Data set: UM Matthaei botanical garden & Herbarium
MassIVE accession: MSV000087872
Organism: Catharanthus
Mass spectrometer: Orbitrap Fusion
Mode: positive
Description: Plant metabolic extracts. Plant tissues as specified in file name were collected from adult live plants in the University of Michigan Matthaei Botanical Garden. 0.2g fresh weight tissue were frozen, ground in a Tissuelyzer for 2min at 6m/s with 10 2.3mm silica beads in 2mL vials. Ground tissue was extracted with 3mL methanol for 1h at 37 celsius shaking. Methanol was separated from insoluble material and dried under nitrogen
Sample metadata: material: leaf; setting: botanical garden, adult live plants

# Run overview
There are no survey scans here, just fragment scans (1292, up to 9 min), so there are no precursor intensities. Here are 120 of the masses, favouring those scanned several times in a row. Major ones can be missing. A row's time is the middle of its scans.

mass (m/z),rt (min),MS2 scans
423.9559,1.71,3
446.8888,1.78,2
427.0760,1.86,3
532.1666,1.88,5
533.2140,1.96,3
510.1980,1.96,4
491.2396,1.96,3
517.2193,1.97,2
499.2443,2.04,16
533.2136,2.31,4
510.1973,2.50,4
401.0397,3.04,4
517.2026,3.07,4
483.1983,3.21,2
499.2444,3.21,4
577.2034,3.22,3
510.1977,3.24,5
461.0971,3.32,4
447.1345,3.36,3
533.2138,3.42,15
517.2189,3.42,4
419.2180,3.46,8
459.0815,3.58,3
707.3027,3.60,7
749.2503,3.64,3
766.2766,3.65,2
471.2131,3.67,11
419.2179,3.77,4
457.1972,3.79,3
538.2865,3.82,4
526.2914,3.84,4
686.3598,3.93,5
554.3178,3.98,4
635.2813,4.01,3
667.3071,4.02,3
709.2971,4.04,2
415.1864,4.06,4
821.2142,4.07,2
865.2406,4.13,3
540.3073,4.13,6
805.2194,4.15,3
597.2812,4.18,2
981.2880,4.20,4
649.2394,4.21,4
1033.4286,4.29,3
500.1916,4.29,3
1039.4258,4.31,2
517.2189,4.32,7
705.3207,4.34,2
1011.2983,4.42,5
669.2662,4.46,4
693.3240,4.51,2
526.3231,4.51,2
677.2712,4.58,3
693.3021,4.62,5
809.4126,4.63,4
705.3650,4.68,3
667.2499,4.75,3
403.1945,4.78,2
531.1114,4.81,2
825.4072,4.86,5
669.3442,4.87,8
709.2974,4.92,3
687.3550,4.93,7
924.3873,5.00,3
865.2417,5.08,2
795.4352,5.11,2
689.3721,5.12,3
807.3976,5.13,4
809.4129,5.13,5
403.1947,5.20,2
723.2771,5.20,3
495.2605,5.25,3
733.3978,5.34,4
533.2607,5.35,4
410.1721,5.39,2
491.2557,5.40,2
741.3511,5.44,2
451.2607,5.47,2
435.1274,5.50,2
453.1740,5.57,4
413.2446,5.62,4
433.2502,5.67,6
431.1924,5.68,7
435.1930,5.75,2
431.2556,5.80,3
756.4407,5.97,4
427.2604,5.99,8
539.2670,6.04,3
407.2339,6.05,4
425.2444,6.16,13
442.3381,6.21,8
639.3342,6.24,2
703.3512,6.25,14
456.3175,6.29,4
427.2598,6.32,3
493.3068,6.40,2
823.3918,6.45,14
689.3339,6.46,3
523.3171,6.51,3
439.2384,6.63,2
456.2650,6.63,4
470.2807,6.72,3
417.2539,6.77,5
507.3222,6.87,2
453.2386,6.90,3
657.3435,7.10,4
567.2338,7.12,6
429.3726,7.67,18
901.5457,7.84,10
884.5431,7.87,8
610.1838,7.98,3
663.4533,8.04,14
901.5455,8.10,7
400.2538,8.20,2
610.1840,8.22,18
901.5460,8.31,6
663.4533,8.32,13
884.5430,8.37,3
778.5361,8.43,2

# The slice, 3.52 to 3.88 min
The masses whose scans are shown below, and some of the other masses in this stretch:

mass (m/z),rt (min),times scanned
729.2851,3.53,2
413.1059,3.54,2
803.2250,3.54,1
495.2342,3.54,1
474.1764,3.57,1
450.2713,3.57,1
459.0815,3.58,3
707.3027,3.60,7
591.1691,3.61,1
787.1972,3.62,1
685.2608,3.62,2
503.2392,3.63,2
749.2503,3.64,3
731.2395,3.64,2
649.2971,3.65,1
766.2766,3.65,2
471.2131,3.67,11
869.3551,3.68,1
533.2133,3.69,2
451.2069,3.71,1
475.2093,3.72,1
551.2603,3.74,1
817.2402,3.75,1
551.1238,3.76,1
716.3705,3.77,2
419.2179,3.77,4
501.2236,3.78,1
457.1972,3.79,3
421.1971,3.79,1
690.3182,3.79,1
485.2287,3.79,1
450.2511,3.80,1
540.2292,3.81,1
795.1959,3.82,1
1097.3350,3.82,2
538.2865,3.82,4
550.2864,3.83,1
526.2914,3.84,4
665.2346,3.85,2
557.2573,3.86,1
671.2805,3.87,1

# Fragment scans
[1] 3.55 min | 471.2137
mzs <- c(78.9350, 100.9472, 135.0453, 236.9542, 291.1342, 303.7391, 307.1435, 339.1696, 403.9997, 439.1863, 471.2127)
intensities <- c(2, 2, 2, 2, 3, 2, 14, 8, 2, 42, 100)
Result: Likely formula C25H30N2O7 ([M+H]+, ion C25H31N2O7+). Confidence 0.98. Class: Strychnos alkaloids.
Annotated peaks:
- m/z 291.1342 C15H19N2O4+
- m/z 307.1435 C19H19N2O2+
- m/z 339.1696 C20H23N2O3+
- m/z 439.1863 C24H27N2O6+ loss of CH4O
- m/z 471.2127 C25H31N2O7+ precursor
Possible structures for C25H30N2O7 [M+H]+ (probability):
- CC=C1CN2CCC34C(=C(C(=O)OC)C1CC23)Nc1c(OC2OCC(O)C(O)C2O)cccc14, p=0.16
- none of these, p=0.84

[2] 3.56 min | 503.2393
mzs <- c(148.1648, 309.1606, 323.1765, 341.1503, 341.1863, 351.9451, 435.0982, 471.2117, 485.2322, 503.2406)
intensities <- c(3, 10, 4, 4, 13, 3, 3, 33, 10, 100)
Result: Likely formula C26H34N2O8 ([M+H]+, ion C26H35N2O8+). Confidence 0.88.
Annotated peaks:
- m/z 309.1606 C19H21N2O2+
- m/z 323.1765 C20H23N2O2+
- m/z 341.1503 C19H21N2O4+
- m/z 341.1863 C20H25N2O3+
- m/z 471.2117 C25H31N2O7+ loss of CH4O
- m/z 503.2406 C26H35N2O8+ precursor

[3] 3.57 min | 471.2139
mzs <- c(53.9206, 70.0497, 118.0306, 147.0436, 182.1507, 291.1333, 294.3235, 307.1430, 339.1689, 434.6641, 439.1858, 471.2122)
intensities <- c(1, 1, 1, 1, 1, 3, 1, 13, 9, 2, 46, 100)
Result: Likely formula C25H30N2O7 ([M+H]+, ion C25H31N2O7+). Confidence 0.98. Class: Strychnos alkaloids.
Annotated peaks:
- m/z 291.1333 C15H19N2O4+
- m/z 307.1430 C19H19N2O2+
- m/z 339.1689 C20H23N2O3+
- m/z 439.1858 C24H27N2O6+ loss of CH4O
- m/z 471.2122 C25H31N2O7+ precursor
Possible structures for C25H30N2O7 [M+H]+ (probability):
- CC=C1CN2CCC34C(=C(C(=O)OC)C1CC23)Nc1c(OC2OCC(O)C(O)C2O)cccc14, p=0.16
- none of these, p=0.84

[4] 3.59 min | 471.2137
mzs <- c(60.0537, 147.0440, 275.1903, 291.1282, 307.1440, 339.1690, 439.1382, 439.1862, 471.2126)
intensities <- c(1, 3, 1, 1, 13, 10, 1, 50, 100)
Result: Likely formula C25H30N2O7 ([M+H]+, ion C25H31N2O7+). Confidence 0.99. Class: Strychnos alkaloids.
Annotated peaks:
- m/z 147.0440 C9H7O2+
- m/z 307.1440 C19H19N2O2+
- m/z 339.1690 C20H23N2O3+
- m/z 439.1862 C24H27N2O6+ loss of CH4O
- m/z 471.2126 C25H31N2O7+ precursor
Possible structures for C25H30N2O7 [M+H]+ (probability):
- CC=C1CN2CCC34C(=C(C(=O)OC)C1CC23)Nc1c(OC2OCC(O)C(O)C2O)cccc14, p=0.16
- none of these, p=0.84

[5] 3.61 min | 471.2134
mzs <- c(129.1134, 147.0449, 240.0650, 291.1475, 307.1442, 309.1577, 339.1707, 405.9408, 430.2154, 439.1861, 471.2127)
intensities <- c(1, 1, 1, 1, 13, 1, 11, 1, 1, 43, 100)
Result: Likely formula C25H30N2O7 ([M+H]+, ion C25H31N2O7+). Confidence 0.99. Class: Strychnos alkaloids.
Annotated peaks:
- m/z 307.1442 C19H19N2O2+
- m/z 339.1707 C20H23N2O3+
- m/z 439.1861 C24H27N2O6+ loss of CH4O
- m/z 471.2127 C25H31N2O7+ precursor
Possible structures for C25H30N2O7 [M+H]+ (probability):
- CC=C1CN2CCC34C(=C(C(=O)OC)C1CC23)Nc1c(OC2OCC(O)C(O)C2O)cccc14, p=0.16
- none of these, p=0.84

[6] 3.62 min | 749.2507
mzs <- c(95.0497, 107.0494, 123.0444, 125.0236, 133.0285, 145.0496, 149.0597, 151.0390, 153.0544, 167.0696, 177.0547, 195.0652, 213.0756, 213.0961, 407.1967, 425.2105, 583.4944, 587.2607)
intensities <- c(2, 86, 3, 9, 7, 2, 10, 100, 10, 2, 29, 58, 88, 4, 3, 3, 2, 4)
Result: Best ion formula, uncertain: C32H45O20+. Confidence 0.81.
Annotated peaks:
- m/z 107.0494 C7H7O+
- m/z 125.0236 C6H5O3+
- m/z 133.0285 C8H5O2+
- m/z 149.0597 C9H9O2+
- m/z 151.0390 C8H7O3+
- m/z 153.0544 C8H9O3+
- m/z 177.0547 C10H9O3+
- m/z 195.0652 C10H11O4+
- m/z 213.0756 C10H13O5+
- m/z 213.0961 C7H17O7+
Possible structures for C16H22O10 [2M+H]+ (probability):
- Secologanate, C=CC1C(OC2OC(CO)C(O)C(O)C2O)OC=C(C(=O)O)C1CC=O, p=0.14
- Secologanic acid, C=CC1C(OC2OC(CO)C(O)C(O)C2O)OC=C2C(=O)OC(O)CC21, p=0.10
- none of these, p=0.76

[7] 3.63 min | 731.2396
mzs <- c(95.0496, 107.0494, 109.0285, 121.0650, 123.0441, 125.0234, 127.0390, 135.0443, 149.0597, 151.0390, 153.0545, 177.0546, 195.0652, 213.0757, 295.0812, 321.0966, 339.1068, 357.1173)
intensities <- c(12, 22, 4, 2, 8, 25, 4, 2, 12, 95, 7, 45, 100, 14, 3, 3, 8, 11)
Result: Best ion formula, uncertain: C32H43O19+. Confidence 0.87.
Annotated peaks:
- m/z 95.0496 C6H7O+
- m/z 107.0494 C7H7O+
- m/z 109.0285 C6H5O2+
- m/z 123.0441 C7H7O2+
- m/z 125.0234 C6H5O3+
- m/z 149.0597 C9H9O2+
- m/z 151.0390 C8H7O3+
- m/z 153.0545 C8H9O3+
- m/z 177.0546 C10H9O3+
- m/z 195.0652 C10H11O4+
- m/z 213.0757 C10H13O5+
- m/z 339.1068 C16H19O8+
- m/z 357.1173 C16H21O9+

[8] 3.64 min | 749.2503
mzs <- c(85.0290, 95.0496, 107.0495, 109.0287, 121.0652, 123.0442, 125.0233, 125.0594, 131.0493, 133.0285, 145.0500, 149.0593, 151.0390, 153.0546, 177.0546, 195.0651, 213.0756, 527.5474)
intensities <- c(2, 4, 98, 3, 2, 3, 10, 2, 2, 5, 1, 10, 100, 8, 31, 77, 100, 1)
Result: Best ion formula, uncertain: C32H45O20+. Confidence 0.81.
Annotated peaks:
- m/z 107.0495 C7H7O+
- m/z 125.0233 C6H5O3+
- m/z 133.0285 C8H5O2+
- m/z 149.0593 C9H9O2+
- m/z 151.0390 C8H7O3+
- m/z 153.0546 C8H9O3+
- m/z 177.0546 C10H9O3+
- m/z 195.0651 C10H11O4+
- m/z 213.0756 C10H13O5+
Possible structures for C16H22O10 [2M+H]+ (probability):
- Secologanate, C=CC1C(OC2OC(CO)C(O)C(O)C2O)OC=C(C(=O)O)C1CC=O, p=0.14
- Secologanic acid, C=CC1C(OC2OC(CO)C(O)C(O)C2O)OC=C2C(=O)OC(O)CC21, p=0.10
- none of these, p=0.76

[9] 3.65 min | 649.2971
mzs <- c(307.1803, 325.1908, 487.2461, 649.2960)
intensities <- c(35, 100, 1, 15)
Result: The ion is C32H45N2O12+. Confidence 0.93. Class: Indoles and derivatives.
Annotated peaks:
- m/z 307.1803 C20H23N2O+
- m/z 325.1908 C20H25N2O2+
- m/z 649.2960 C32H45N2O12+ precursor

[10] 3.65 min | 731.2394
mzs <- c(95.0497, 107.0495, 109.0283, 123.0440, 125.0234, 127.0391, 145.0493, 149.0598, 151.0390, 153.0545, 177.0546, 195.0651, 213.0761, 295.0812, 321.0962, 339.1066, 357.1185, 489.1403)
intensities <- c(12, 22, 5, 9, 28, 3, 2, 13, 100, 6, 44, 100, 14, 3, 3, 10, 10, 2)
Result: Best ion formula, uncertain: C32H43O19+. Confidence 0.87.
Annotated peaks:
- m/z 95.0497 C6H7O+
- m/z 107.0495 C7H7O+
- m/z 109.0283 C6H5O2+
- m/z 123.0440 C7H7O2+
- m/z 125.0234 C6H5O3+
- m/z 149.0598 C9H9O2+
- m/z 151.0390 C8H7O3+
- m/z 153.0545 C8H9O3+
- m/z 177.0546 C10H9O3+
- m/z 195.0651 C10H11O4+
- m/z 213.0761 C10H13O5+
- m/z 339.1066 C16H19O8+
- m/z 357.1185 C16H21O9+

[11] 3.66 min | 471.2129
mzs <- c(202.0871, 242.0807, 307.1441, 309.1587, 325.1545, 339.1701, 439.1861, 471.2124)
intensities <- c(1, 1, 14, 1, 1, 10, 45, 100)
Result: Likely formula C25H30N2O7 ([M+H]+, ion C25H31N2O7+). Confidence 0.99. Class: Strychnos alkaloids.
Annotated peaks:
- m/z 307.1441 C19H19N2O2+
- m/z 339.1701 C20H23N2O3+
- m/z 439.1861 C24H27N2O6+ loss of CH4O
- m/z 471.2124 C25H31N2O7+ precursor
Possible structures for C25H30N2O7 [M+H]+ (probability):
- CC=C1CN2CCC34C(=C(C(=O)OC)C1CC23)Nc1c(OC2OCC(O)C(O)C2O)cccc14, p=0.16
- none of these, p=0.84

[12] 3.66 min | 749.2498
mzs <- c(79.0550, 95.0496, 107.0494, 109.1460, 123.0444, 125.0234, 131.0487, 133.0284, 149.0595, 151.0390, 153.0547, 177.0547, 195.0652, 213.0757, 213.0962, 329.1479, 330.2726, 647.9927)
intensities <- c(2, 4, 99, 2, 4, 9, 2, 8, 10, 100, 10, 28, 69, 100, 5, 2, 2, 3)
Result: Best ion formula, uncertain: C32H45O20+. Confidence 0.81.
Annotated peaks:
- m/z 107.0494 C7H7O+
- m/z 123.0444 C7H7O2+
- m/z 125.0234 C6H5O3+
- m/z 133.0284 C8H5O2+
- m/z 149.0595 C9H9O2+
- m/z 151.0390 C8H7O3+
- m/z 153.0547 C8H9O3+
- m/z 177.0547 C10H9O3+
- m/z 195.0652 C10H11O4+
- m/z 213.0757 C10H13O5+
- m/z 213.0962 C7H17O7+
Possible structures for C16H22O10 [2M+H]+ (probability):
- Secologanate, C=CC1C(OC2OC(CO)C(O)C(O)C2O)OC=C(C(=O)O)C1CC=O, p=0.14
- Secologanic acid, C=CC1C(OC2OC(CO)C(O)C(O)C2O)OC=C2C(=O)OC(O)CC21, p=0.10
- none of these, p=0.76

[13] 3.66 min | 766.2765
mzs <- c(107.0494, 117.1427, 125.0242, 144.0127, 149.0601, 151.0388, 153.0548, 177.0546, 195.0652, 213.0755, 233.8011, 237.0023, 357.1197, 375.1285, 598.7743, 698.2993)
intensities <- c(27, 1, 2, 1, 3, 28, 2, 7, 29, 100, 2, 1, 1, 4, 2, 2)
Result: Best ion formula, uncertain: C32H48NO20+. Confidence 0.53.
Annotated peaks:
- m/z 107.0494 C7H7O+
- m/z 151.0388 C8H7O3+
- m/z 177.0546 C10H9O3+
- m/z 195.0652 C10H11O4+
- m/z 213.0755 C10H13O5+

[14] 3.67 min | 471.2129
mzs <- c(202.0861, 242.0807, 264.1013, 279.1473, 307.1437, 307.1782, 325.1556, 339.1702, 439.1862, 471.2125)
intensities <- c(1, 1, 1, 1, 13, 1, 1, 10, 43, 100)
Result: Likely formula C25H30N2O7 ([M+H]+, ion C25H31N2O7+). Confidence 0.99. Class: Strychnos alkaloids.
Annotated peaks:
- m/z 307.1437 C19H19N2O2+
- m/z 339.1702 C20H23N2O3+
- m/z 439.1862 C24H27N2O6+ loss of CH4O
- m/z 471.2125 C25H31N2O7+ precursor
Possible structures for C25H30N2O7 [M+H]+ (probability):
- CC=C1CN2CCC34C(=C(C(=O)OC)C1CC23)Nc1c(OC2OCC(O)C(O)C2O)cccc14, p=0.16
- none of these, p=0.84

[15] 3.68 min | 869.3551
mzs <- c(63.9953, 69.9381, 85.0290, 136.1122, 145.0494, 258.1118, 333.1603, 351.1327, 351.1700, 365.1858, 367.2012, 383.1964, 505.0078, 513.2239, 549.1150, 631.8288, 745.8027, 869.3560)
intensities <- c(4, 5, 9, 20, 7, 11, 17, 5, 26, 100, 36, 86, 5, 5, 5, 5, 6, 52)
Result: Small ions: 136.1122 C9H14N+, 85.0290 C4H5O2+.

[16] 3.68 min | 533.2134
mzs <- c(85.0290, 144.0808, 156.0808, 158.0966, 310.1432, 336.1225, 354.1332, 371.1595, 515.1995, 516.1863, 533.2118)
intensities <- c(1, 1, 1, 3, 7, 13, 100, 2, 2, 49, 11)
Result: Best ion formula, uncertain: C26H33N2O10+. Confidence 0.68.
Annotated peaks:
- m/z 310.1432 C19H20NO3+
- m/z 336.1225 C20H18NO4+
- m/z 354.1332 C20H20NO5+
- m/z 516.1863 C26H30NO10+ loss of NH3
- m/z 533.2118 C26H33N2O10+ precursor

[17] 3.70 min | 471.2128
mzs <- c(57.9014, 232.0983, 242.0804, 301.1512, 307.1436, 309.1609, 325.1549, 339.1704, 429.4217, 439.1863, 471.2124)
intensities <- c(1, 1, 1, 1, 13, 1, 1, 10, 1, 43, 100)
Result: Likely formula C25H30N2O7 ([M+H]+, ion C25H31N2O7+). Confidence 0.99. Class: Strychnos alkaloids.
Annotated peaks:
- m/z 307.1436 C19H19N2O2+
- m/z 339.1704 C20H23N2O3+
- m/z 439.1863 C24H27N2O6+ loss of CH4O
- m/z 471.2124 C25H31N2O7+ precursor
Possible structures for C25H30N2O7 [M+H]+ (probability):
- CC=C1CN2CCC34C(=C(C(=O)OC)C1CC23)Nc1c(OC2OCC(O)C(O)C2O)cccc14, p=0.16
- none of these, p=0.84

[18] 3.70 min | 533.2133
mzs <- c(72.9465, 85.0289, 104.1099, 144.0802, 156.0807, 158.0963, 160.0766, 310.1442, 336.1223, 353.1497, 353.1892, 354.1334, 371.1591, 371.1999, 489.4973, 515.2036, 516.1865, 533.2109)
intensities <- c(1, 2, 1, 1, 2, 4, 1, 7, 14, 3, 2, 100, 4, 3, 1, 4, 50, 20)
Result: Best ion formula, uncertain: C26H33N2O10+. Confidence 0.68.
Annotated peaks:
- m/z 310.1442 C19H20NO3+
- m/z 336.1223 C20H18NO4+
- m/z 354.1334 C20H20NO5+
- m/z 371.1591 C20H23N2O5+
- m/z 515.2036 C26H31N2O9+ loss of H2O
- m/z 516.1865 C26H30NO10+ loss of NH3
- m/z 533.2109 C26H33N2O10+ precursor

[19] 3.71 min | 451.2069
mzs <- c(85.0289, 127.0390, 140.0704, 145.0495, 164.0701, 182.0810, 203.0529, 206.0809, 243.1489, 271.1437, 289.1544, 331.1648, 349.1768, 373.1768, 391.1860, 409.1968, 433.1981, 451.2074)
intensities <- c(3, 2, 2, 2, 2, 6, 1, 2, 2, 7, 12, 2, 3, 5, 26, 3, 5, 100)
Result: Best ion formula, uncertain: C22H31N2O8+. Confidence 0.61.
Annotated peaks:
- m/z 85.0289 C4H5O2+
- m/z 127.0390 C6H7O3+
- m/z 140.0704 C7H10NO2+
- m/z 145.0495 C6H9O4+
- m/z 164.0701 C9H10NO2+
- m/z 182.0810 C9H12NO3+
- m/z 206.0809 C11H12NO3+
- m/z 243.1489 C15H19N2O+
- m/z 271.1437 C16H19N2O2+
- m/z 289.1544 C16H21N2O3+
- m/z 331.1648 C18H23N2O4+
- m/z 349.1768 C18H25N2O5+
- m/z 373.1768 C20H25N2O5+ loss of C2H6O3
- m/z 391.1860 C20H27N2O6+ loss of C2H4O2
- m/z 409.1968 C20H29N2O7+ loss of C2H2O
- m/z 433.1981 C22H29N2O7+ loss of H2O
- m/z 451.2074 C22H31N2O8+ precursor

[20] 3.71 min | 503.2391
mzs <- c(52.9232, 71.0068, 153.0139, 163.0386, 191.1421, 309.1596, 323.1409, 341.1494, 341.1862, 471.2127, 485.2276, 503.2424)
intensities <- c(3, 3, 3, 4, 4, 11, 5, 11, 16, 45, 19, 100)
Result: Likely formula C26H34N2O8 ([M+H]+, ion C26H35N2O8+). Confidence 0.87.
Annotated peaks:
- m/z 153.0139 C2H5N2O6+
- m/z 163.0386 C9H7O3+
- m/z 309.1596 C19H21N2O2+
- m/z 323.1409 C19H19N2O3+
- m/z 341.1494 C19H21N2O4+
- m/z 341.1862 C20H25N2O3+
- m/z 471.2127 C25H31N2O7+ loss of CH4O
- m/z 485.2276 C26H33N2O7+ loss of H2O
- m/z 503.2424 C26H35N2O8+ precursor

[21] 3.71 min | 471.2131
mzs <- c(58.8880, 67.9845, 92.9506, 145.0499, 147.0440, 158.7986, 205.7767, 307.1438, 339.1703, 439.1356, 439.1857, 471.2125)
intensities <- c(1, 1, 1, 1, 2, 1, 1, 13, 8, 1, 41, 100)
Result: Likely formula C25H30N2O7 ([M+H]+, ion C25H31N2O7+). Confidence 0.98. Class: Strychnos alkaloids.
Annotated peaks:
- m/z 147.0440 C9H7O2+
- m/z 307.1438 C19H19N2O2+
- m/z 339.1703 C20H23N2O3+
- m/z 439.1857 C24H27N2O6+ loss of CH4O
- m/z 471.2125 C25H31N2O7+ precursor
Possible structures for C25H30N2O7 [M+H]+ (probability):
- CC=C1CN2CCC34C(=C(C(=O)OC)C1CC23)Nc1c(OC2OCC(O)C(O)C2O)cccc14, p=0.16
- none of these, p=0.84

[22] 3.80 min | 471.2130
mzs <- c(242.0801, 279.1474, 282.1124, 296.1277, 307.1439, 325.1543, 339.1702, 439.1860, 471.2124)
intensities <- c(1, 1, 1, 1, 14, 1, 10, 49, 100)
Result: Likely formula C25H30N2O7 ([M+H]+, ion C25H31N2O7+). Confidence 0.99. Class: Strychnos alkaloids.
Annotated peaks:
- m/z 307.1439 C19H19N2O2+
- m/z 339.1702 C20H23N2O3+
- m/z 439.1860 C24H27N2O6+ loss of CH4O
- m/z 471.2124 C25H31N2O7+ precursor
Possible structures for C25H30N2O7 [M+H]+ (probability):
- CC=C1CN2CCC34C(=C(C(=O)OC)C1CC23)Nc1c(OC2OCC(O)C(O)C2O)cccc14, p=0.16
- none of these, p=0.84

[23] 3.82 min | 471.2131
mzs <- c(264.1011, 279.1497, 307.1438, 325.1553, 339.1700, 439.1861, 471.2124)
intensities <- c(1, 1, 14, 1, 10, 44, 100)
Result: Likely formula C25H30N2O7 ([M+H]+, ion C25H31N2O7+). Confidence 0.99. Class: Strychnos alkaloids.
Annotated peaks:
- m/z 307.1438 C19H19N2O2+
- m/z 339.1700 C20H23N2O3+
- m/z 439.1861 C24H27N2O6+ loss of CH4O
- m/z 471.2124 C25H31N2O7+ precursor
Possible structures for C25H30N2O7 [M+H]+ (probability):
- CC=C1CN2CCC34C(=C(C(=O)OC)C1CC23)Nc1c(OC2OCC(O)C(O)C2O)cccc14, p=0.16
- none of these, p=0.84

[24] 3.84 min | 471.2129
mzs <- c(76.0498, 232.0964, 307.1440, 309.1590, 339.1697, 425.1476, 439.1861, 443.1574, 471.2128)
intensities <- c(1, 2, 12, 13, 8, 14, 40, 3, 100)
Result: Likely formula C25H30N2O7 ([M+H]+, ion C25H31N2O7+). Confidence 0.95. Class: Strychnos alkaloids.
Annotated peaks:
- m/z 232.0964 C13H14NO3+
- m/z 307.1440 C19H19N2O2+
- m/z 309.1590 C19H21N2O2+
- m/z 339.1697 C20H23N2O3+
- m/z 425.1476 C23H23NO7+•
- m/z 439.1861 C24H27N2O6+ loss of CH4O
- m/z 471.2128 C25H31N2O7+ precursor
Possible structures for C25H30N2O7 [M+H]+ (probability):
- CC=C1CN2CCC34C(=C(C(=O)OC)C1CC23)Nc1c(OC2OCC(O)C(O)C2O)cccc14, p=0.16
- none of these, p=0.84

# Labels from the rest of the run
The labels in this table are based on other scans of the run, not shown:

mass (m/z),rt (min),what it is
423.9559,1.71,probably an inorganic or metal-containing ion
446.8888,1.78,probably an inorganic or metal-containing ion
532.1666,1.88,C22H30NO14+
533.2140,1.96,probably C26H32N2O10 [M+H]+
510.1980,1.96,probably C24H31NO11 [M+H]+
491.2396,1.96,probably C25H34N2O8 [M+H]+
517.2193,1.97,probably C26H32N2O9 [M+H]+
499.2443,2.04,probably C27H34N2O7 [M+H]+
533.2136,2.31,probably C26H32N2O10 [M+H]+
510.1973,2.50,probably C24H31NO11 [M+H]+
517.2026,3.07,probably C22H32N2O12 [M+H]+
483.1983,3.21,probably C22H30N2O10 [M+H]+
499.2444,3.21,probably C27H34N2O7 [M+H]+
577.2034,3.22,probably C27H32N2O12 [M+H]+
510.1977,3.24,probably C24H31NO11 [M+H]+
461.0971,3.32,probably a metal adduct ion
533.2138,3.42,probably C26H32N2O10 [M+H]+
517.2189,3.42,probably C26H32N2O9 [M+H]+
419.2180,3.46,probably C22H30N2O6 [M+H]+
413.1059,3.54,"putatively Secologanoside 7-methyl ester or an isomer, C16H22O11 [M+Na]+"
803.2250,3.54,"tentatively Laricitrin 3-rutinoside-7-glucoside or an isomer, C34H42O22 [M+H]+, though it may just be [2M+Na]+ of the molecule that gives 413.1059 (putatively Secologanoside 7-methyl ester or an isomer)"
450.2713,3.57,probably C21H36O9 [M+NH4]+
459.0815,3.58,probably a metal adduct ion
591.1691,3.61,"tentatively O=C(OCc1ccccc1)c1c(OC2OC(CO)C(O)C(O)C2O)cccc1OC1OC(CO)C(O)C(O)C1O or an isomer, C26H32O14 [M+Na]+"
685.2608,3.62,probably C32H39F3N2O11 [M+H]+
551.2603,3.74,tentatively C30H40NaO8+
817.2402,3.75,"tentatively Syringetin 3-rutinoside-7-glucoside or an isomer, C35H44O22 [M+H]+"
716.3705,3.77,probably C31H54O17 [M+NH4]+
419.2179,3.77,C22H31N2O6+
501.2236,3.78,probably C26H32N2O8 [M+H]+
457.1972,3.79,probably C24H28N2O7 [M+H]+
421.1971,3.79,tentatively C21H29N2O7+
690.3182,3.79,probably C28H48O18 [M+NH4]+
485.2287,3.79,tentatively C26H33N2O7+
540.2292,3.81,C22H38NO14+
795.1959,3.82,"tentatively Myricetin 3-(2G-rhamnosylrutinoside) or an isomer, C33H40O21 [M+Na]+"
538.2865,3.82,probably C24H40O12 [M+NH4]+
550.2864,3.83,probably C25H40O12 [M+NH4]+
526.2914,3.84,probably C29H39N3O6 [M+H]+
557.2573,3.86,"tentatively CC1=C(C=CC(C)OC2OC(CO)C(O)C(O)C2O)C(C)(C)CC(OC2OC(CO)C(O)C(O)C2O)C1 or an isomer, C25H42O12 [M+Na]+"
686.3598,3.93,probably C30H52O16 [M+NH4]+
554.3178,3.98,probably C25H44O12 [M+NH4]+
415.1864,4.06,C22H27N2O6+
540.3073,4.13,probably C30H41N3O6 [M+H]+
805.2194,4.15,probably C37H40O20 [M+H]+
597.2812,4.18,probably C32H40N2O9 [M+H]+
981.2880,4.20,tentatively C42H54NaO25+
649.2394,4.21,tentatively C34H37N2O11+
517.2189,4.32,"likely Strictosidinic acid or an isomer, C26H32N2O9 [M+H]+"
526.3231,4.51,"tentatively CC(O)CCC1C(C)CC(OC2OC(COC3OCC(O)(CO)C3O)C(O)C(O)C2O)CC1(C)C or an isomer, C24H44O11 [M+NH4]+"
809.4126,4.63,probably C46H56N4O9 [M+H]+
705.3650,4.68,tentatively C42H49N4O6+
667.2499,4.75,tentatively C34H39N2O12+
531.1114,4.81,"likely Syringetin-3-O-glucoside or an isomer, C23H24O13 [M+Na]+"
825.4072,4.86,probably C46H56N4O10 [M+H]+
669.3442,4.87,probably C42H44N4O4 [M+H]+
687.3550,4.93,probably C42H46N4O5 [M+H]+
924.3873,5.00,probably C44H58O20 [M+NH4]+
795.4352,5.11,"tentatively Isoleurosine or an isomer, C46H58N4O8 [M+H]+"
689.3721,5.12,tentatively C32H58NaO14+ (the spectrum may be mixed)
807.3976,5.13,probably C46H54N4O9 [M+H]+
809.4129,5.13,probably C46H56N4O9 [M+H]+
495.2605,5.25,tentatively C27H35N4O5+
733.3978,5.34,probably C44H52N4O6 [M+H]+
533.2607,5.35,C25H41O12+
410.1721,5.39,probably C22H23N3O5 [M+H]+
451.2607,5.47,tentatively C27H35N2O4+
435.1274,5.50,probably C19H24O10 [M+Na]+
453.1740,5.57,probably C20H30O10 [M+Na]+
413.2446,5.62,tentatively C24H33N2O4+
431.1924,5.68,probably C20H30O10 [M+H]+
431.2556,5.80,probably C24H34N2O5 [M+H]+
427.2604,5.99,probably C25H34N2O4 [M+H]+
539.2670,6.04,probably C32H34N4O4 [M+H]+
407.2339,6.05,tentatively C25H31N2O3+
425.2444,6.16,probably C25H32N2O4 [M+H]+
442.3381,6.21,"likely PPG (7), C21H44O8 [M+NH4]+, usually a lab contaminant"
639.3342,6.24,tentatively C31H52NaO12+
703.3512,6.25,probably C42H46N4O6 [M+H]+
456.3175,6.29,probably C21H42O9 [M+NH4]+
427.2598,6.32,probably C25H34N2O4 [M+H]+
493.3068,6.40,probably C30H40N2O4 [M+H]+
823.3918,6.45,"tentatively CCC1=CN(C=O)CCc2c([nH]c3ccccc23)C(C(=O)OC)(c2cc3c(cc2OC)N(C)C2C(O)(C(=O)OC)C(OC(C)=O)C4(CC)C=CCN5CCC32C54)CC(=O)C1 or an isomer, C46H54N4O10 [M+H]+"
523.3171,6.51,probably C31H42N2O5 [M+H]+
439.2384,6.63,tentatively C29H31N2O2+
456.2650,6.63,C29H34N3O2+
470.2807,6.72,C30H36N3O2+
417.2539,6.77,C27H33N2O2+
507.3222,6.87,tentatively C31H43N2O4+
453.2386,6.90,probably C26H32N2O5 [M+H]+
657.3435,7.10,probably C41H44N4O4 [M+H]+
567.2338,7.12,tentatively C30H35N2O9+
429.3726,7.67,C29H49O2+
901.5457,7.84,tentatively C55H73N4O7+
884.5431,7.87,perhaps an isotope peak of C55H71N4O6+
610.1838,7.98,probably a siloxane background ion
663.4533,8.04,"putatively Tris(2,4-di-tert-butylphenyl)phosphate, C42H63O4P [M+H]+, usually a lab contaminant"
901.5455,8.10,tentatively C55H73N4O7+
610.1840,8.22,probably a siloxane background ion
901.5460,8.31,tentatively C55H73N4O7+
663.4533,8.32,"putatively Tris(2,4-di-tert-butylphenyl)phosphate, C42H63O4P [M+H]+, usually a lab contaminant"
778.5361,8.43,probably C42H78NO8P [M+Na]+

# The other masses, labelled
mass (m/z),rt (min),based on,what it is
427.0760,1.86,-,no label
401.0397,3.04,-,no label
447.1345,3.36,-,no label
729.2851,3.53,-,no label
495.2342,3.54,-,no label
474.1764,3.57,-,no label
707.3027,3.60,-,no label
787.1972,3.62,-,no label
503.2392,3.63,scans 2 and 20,probably C26H34N2O8 [M+H]+
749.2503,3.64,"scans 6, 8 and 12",tentatively C32H45O20+
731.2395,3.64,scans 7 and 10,tentatively C32H43O19+
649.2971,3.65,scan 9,C32H45N2O12+
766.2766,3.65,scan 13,tentatively C32H48NO20+
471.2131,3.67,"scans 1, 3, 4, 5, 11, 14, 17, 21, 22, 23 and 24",probably C25H30N2O7 [M+H]+
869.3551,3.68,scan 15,no label
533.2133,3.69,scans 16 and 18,tentatively C26H33N2O10+
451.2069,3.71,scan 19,tentatively C22H31N2O8+
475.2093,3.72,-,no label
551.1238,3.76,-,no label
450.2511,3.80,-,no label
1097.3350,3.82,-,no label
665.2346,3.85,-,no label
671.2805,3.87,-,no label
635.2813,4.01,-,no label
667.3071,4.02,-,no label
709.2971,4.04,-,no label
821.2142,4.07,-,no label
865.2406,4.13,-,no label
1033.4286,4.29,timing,probably [2M+H]+ of the molecule that gives 517.2189 (likely Strictosidinic acid or an isomer)
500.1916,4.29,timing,probably [M+H-NH3]+ of the molecule that gives 517.2189 (likely Strictosidinic acid or an isomer)
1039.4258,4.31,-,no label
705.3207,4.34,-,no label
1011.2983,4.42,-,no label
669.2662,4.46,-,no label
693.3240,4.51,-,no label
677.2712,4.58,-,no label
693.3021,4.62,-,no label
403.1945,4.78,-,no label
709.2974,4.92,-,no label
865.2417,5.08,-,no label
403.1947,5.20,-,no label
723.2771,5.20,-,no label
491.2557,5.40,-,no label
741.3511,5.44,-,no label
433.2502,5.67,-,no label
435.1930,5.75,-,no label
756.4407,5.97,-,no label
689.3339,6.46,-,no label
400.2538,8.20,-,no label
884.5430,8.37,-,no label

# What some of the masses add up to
- At 4.32 min, 3 masses probably come from one molecule, likely Strictosidinic acid or an isomer (C26H32N2O9): 517.2189 [M+H]+, 1033.4286 [2M+H]+ and 500.1916 [M+H-NH3]+.